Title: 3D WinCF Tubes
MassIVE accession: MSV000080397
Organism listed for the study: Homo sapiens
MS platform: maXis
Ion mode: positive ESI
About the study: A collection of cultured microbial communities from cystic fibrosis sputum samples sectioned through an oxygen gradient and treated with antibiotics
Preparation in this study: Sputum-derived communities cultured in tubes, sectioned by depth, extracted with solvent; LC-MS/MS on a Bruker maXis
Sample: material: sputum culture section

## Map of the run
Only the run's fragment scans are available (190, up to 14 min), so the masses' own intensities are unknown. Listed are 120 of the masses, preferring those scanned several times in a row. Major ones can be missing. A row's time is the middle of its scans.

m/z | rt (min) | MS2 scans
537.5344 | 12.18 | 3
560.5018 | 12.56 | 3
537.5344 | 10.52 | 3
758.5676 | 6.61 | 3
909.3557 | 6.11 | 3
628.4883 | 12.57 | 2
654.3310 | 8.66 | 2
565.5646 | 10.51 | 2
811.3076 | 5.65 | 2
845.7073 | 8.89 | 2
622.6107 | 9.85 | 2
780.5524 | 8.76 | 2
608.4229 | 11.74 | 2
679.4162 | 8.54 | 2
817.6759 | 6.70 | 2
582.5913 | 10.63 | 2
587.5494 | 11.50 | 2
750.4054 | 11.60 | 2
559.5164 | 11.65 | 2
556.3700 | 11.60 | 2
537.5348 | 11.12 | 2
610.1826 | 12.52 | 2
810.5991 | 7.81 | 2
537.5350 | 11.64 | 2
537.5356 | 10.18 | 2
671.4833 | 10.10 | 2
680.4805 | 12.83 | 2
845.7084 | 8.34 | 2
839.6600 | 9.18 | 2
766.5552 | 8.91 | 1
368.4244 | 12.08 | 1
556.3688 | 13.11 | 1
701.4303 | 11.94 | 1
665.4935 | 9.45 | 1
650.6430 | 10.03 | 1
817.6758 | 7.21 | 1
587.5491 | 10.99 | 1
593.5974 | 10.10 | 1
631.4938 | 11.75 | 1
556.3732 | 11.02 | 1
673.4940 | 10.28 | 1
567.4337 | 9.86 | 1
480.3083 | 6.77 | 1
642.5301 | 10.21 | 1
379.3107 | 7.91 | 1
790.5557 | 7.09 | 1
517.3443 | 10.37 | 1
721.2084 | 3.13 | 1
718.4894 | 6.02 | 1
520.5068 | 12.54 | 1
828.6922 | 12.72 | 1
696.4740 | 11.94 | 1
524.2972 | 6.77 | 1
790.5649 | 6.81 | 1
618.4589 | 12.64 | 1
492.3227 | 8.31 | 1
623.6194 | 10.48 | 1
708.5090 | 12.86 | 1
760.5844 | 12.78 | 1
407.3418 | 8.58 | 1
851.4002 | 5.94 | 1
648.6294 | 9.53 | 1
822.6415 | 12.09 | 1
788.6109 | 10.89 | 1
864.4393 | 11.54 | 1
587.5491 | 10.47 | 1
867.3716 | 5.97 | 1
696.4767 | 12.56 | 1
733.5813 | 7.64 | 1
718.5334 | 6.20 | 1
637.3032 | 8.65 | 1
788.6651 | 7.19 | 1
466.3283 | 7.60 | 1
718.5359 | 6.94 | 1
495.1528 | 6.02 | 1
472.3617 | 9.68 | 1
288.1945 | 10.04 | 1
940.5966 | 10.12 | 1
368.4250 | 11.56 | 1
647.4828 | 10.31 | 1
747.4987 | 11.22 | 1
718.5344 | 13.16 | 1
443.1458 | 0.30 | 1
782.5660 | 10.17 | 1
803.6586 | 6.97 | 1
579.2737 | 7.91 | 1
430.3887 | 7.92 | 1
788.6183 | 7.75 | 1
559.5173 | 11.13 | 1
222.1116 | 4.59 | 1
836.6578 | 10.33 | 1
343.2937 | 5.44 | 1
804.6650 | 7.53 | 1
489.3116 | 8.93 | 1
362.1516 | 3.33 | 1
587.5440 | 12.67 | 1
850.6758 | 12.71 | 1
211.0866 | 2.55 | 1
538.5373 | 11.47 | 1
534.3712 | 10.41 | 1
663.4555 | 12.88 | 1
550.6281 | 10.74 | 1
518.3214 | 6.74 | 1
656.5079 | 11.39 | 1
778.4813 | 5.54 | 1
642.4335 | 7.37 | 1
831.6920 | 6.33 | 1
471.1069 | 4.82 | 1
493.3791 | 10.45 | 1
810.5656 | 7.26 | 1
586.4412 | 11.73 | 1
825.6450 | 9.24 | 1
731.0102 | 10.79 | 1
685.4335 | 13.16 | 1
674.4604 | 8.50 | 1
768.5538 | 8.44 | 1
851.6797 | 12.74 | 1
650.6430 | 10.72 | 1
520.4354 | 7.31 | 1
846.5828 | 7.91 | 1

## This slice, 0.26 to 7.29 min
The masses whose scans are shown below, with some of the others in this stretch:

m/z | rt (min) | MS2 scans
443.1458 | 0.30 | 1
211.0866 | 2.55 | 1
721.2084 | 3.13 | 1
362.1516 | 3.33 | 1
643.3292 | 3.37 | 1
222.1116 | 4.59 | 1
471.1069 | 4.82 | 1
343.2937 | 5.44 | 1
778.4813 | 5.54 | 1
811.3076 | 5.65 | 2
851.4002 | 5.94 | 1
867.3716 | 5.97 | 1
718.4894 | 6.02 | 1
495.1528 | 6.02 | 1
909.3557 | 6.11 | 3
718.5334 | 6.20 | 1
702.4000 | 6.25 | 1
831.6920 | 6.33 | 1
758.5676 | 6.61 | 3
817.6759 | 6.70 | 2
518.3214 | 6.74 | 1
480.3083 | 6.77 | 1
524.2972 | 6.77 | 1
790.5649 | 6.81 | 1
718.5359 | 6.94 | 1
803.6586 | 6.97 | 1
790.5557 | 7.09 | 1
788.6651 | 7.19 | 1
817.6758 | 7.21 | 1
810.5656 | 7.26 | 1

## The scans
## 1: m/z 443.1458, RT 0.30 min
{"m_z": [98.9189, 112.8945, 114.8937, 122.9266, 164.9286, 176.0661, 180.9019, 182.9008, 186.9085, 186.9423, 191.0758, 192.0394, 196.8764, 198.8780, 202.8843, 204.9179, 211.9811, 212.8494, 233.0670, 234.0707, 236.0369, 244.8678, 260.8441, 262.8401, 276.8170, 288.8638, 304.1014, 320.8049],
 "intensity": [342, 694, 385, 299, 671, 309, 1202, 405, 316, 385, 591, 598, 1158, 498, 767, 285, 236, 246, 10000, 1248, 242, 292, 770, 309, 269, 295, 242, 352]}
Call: Tentatively Pyocyanin, C[n+]1c2ccccc2nc2c([O-])cccc21 (C13H10N2O, [2M+Na]+). Another ion of the same compound would help confirm this. Estimated probability 0.66.
Peak formulas, by exact mass: 233.0670 C13H10N2NaO+

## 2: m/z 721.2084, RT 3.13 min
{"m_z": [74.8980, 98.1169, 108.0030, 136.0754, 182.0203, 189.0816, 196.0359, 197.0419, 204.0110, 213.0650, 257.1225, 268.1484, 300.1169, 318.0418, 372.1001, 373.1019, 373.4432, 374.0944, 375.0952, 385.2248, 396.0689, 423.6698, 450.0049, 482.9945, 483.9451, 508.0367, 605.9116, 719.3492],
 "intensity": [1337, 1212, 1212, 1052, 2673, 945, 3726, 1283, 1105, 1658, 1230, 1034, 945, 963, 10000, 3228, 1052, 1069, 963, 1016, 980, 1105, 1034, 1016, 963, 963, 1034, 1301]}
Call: Ion formula probably C32H38N6NaO8S2+. Estimated probability 0.66.
Peak formulas, by exact mass: 136.0754 C8H10NO+

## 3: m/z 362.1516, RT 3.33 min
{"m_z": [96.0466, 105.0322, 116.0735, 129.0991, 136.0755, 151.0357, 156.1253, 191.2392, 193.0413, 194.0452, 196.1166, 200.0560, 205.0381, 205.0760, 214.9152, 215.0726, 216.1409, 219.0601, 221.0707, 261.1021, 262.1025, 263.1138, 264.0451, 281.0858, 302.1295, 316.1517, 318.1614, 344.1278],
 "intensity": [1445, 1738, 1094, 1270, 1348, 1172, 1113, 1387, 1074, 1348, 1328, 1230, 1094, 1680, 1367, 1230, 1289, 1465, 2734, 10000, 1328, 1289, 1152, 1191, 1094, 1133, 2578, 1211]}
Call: Likely Levofloxacin, CC1COc2c(N3CCN(C)CC3)c(F)cc3c(=O)c(C(=O)O)cn1c23 (C18H20FN3O4, [M+H]+). Estimated probability 0.79.
Chance of each structure for C18H20FN3O4 [M+H]+: 79% Levofloxacin, CC1COc2c(N3CCN(C)CC3)c(F)cc3c(=O)c(C(=O)O)cn1c23; 21% something else
Peak formulas, by exact mass: 318.1614 C17H21FN3O2+; 302.1295 C16H17FN3O2+; 221.0707 C11H10FN2O2+; 219.0601 C16H8F+; 205.0760 C11H10FN2O+; 194.0452 C9H8NO4+; 193.0413 C9H6FN2O2+; 105.0322 C7H5O+; 96.0466 C2H7FNO2+

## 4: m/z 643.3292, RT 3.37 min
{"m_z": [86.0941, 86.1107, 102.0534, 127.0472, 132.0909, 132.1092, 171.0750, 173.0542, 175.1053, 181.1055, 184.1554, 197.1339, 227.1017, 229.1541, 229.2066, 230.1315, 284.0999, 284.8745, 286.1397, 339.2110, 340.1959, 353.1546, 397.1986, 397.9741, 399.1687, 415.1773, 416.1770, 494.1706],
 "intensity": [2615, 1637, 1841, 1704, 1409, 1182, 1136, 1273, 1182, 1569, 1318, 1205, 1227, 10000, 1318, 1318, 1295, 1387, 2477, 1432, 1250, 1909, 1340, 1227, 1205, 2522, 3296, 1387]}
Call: C28H47N6O11+; most likely C28H46N6O11 as [M+H]+. No structure assigned. Estimated probability 0.88. Class: Polypeptides. A better scan would help confirm this.
Peak formulas, by exact mass: 416.1770 C16H26N5O8+; 399.1687 C13H27N4O10+; 397.1986 C19H29N2O7+; 286.1397 C12H20N3O5+; 229.1541 C11H21N2O3+; 184.1554 C8H18N5+; 181.1055 C7H17O5+; 173.0542 C6H9N2O4+; 171.0750 C7H11N2O3+

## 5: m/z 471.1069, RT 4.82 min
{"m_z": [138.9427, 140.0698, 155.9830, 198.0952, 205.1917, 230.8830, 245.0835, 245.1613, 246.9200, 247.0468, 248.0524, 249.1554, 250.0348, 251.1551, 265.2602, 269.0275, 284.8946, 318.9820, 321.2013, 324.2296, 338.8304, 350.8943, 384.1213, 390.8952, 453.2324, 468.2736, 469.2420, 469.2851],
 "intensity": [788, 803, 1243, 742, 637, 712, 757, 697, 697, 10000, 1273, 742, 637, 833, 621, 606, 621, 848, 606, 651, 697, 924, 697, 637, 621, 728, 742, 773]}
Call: [2M+Na]+ of C13H8N2O2; a weak lead is phenazine-1-carboxylic acid, O=C(O)c1cccc2nc3ccccc3nc12 or something close to it. Another ion of the same compound would help confirm this. Estimated probability 0.54.

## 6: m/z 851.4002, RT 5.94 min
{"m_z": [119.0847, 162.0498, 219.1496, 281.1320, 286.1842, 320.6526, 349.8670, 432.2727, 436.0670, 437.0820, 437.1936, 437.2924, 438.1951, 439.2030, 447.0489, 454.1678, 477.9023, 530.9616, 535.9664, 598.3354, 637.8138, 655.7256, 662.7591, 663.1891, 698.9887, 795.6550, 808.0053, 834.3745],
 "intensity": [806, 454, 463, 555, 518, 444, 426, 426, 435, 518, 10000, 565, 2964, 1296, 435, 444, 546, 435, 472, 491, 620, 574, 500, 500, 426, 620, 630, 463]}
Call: Ion formula probably C48H60NaO12+. A better scan would help confirm this. Estimated probability 0.77.
Peak formulas, by exact mass: 281.1320 C22H17+; 119.0847 C9H11+

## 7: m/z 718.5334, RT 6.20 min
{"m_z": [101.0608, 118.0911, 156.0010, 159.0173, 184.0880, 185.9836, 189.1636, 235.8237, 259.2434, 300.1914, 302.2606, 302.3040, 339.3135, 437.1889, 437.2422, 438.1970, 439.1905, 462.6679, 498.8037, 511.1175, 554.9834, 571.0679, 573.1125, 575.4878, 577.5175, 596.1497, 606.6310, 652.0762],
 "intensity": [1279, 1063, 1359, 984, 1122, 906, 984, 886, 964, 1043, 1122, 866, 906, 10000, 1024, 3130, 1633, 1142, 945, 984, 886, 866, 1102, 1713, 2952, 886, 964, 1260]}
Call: Ion formula probably C39H77NO8P+. A better scan would help confirm this. Much of the strong signal is not assigned to this ion.

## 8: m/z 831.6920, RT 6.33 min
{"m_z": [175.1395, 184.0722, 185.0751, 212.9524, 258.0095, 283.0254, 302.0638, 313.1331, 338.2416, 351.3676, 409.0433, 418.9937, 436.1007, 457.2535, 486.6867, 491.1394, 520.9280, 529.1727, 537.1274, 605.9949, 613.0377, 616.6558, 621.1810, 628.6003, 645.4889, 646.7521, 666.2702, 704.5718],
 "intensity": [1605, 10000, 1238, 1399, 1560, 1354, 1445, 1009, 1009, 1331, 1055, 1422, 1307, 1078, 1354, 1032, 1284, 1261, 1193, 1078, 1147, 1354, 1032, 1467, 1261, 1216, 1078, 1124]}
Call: A weak lead: SM 42:1;O3, C47H95N2O7P, [M+H]+.

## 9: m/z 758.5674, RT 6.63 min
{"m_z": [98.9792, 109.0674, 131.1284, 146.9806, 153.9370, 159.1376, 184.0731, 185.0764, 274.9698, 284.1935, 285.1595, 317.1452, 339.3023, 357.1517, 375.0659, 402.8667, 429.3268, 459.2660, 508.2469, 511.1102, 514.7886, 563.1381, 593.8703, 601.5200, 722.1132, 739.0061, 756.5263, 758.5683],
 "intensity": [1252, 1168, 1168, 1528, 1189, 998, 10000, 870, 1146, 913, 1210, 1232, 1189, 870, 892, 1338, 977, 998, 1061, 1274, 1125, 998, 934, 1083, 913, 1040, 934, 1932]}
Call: C42H81NO8P+; most likely C42H80NO8P as [M+H]+. No structure assigned. Estimated probability 0.90.
Peak formulas, by exact mass: 758.5683 precursor; 601.5200 C39H69O4+; 339.3023 C25H39+; 285.1595 C15H26O3P+; 159.1376 C9H19O2+

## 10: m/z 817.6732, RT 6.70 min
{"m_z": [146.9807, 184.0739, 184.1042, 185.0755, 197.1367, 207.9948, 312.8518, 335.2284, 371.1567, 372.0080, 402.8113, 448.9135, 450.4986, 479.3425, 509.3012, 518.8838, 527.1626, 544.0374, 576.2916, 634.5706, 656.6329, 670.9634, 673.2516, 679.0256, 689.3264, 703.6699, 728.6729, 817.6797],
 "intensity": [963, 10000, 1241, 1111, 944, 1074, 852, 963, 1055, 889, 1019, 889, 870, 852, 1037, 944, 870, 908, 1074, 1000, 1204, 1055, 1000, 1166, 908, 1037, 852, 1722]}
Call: Likely the lipid PC O-38:2 (C46H90NO7P, [M+NH4]+). A better scan would help confirm this. Estimated probability 0.70.
Peak formulas, by exact mass: 817.6797 precursor; 656.6329 C44H82NO2+; 634.5706 C40H76NO4+; 450.4986 C31H64N+

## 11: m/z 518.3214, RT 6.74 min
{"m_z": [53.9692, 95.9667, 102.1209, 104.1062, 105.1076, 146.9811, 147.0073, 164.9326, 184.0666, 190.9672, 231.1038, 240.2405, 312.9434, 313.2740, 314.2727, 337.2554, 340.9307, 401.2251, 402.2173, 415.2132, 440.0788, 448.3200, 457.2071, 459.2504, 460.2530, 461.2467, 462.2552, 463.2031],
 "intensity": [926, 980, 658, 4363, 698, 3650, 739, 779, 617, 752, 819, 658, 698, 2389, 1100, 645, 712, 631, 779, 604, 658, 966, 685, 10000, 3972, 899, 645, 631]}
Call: A weak lead: LPC 16:0, C24H50NO7P, [M+Na]+. Estimated probability 0.57.
Peak formulas, by exact mass: 462.2552 C20H42NNaO7P+; 459.2504 C21H41NaO7P+; 448.3200 C23H47NO5P+; 313.2740 C19H37O3+; 146.9811 C2H5NaO4P+; 104.1062 C5H14NO+

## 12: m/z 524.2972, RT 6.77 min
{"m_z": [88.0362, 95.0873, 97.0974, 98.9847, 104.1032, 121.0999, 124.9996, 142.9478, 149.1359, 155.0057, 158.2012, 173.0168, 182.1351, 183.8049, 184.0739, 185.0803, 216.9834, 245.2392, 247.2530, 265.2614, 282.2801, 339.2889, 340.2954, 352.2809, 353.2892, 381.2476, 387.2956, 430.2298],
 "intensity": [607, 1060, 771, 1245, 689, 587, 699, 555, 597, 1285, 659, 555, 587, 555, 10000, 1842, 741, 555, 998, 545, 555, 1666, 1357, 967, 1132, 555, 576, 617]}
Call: Ion formula probably C24H47NO9P+. Estimated probability 0.81. Class: Glycerophospholipids.
Peak formulas, by exact mass: 352.2809 C21H38NO3+; 339.2889 C21H39O3+; 282.2801 C18H36NO+; 185.0803 C9H13O4+; 124.9996 C2H6O4P+; 121.0999 C9H13+; 98.9847 H4O4P+

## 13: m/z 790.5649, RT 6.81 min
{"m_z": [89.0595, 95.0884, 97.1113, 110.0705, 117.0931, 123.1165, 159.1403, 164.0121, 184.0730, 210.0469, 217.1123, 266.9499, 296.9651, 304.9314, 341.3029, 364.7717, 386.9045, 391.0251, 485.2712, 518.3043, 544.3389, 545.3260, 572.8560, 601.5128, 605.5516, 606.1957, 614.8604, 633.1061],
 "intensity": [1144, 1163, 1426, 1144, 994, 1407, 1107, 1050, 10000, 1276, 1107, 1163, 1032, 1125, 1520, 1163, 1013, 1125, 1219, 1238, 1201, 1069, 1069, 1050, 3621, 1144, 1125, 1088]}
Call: Ion formula probably C42H81NO10P+. A better scan would help confirm this. Estimated probability 0.67.
Peak formulas, by exact mass: 605.5516 C39H73O4+; 544.3389 C28H51NO7P+; 518.3043 C22H49NO10P+; 341.3029 C21H41O3+; 123.1165 C9H15+

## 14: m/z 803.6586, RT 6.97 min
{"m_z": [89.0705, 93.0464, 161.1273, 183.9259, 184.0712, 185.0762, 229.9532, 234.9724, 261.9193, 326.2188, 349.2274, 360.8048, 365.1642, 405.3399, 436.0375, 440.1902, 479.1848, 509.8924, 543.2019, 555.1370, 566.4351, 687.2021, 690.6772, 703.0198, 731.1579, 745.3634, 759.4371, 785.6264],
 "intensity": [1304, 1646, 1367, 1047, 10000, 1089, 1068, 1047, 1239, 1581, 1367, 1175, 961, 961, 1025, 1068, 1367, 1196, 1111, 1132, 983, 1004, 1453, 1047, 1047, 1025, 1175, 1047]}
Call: Ion formula probably C45H92N2O7P+. A better scan would help confirm this.

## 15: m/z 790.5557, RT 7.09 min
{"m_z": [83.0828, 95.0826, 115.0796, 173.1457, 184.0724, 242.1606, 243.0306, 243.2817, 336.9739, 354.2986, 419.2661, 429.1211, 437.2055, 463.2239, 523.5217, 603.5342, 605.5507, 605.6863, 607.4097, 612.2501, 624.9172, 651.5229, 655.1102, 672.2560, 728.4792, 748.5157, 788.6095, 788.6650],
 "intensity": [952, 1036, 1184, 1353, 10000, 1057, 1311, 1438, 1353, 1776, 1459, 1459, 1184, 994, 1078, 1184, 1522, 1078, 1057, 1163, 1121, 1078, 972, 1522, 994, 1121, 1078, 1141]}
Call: Ion formula probably C42H81NO10P+. Estimated probability 0.62. Class: Glycerophospholipids.
Peak formulas, by exact mass: 748.5157 C39H75NO10P+; 728.4792 C39H71NO9P+; 651.5229 C39H71O7+; 605.5507 C39H73O4+; 603.5342 C39H71O4+; 523.5217 C38H67+; 354.2986 C21H40NO3+

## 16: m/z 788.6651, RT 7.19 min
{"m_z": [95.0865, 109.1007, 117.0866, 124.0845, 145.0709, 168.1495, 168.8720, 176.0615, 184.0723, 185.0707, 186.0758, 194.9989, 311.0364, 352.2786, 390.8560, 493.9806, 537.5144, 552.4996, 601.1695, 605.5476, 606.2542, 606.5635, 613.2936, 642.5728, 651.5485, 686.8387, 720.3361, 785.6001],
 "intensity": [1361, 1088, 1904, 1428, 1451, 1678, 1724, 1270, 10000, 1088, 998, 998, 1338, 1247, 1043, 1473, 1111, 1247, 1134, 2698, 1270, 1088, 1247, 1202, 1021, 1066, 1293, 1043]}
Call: Small ions: 109.1007 C8H13+, 95.0865 C7H11+. No formula scored well. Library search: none.

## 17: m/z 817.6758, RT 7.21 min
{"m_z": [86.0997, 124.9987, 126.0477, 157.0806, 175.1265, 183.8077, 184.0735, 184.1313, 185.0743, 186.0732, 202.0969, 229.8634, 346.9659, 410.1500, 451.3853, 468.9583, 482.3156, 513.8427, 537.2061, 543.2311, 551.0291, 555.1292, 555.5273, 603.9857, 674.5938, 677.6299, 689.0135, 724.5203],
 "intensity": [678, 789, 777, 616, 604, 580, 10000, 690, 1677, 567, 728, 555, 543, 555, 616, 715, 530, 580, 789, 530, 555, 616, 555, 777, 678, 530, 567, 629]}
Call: C46H94N2O7P+; most likely C46H90NO7P as [M+NH4]+. No structure assigned. Estimated probability 0.74.
Peak formulas, by exact mass: 451.3853 C27H51N2O3+; 184.1313 C10H18NO2+

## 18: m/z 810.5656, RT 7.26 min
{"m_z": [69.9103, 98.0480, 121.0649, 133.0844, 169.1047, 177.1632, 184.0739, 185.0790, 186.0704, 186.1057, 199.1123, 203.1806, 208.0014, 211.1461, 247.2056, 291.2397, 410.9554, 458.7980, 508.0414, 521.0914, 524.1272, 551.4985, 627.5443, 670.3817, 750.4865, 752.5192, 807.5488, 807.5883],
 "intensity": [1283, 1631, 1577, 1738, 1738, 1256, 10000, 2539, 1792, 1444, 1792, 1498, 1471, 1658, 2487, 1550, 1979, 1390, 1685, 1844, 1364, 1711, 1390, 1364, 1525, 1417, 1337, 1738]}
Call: Ion formula probably C45H81NO9P+.
Peak formulas, by exact mass: 752.5192 C42H75NO8P+; 627.5443 C38H76O4P+; 551.4985 C35H67O4+; 247.2056 C17H27O+; 199.1123 C14H15O+; 177.1632 C13H21+; 121.0649 C8H9O+

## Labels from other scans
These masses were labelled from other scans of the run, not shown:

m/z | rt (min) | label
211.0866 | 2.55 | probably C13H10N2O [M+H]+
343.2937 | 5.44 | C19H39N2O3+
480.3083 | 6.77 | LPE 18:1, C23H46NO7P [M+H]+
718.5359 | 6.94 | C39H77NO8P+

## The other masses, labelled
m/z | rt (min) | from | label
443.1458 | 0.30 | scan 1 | tentatively Pyocyanin, C13H10N2O [2M+Na]+
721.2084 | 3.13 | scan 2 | tentatively C32H38N6NaO8S2+
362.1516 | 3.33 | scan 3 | likely Levofloxacin, C18H20FN3O4 [M+H]+
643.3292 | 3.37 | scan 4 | probably C28H46N6O11 [M+H]+
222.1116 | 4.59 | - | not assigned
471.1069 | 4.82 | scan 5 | tentatively phenazine-1-carboxylic acid or an isomer, C13H8N2O2 [2M+Na]+
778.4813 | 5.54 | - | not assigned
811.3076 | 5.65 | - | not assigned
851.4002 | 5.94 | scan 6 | tentatively C48H60NaO12+
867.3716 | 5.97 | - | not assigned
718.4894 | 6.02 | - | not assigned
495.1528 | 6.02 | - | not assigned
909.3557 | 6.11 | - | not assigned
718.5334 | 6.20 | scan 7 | tentatively C39H77NO8P+ (the spectrum may be mixed)
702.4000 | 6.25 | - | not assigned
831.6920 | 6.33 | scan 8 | tentatively SM 42:1;O3, C47H95N2O7P [M+H]+
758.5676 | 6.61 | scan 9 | probably C42H80NO8P [M+H]+
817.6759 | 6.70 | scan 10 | likely PC O-38:2, C46H90NO7P [M+NH4]+
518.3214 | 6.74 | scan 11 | tentatively LPC 16:0, C24H50NO7P [M+Na]+
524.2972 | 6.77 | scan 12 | tentatively C24H47NO9P+
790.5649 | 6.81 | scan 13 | tentatively C42H81NO10P+
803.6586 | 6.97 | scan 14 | tentatively C45H92N2O7P+
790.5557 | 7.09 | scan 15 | tentatively C42H81NO10P+
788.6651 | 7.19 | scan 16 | not assigned
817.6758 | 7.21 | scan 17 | probably C46H90NO7P [M+NH4]+
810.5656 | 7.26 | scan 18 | tentatively C45H81NO9P+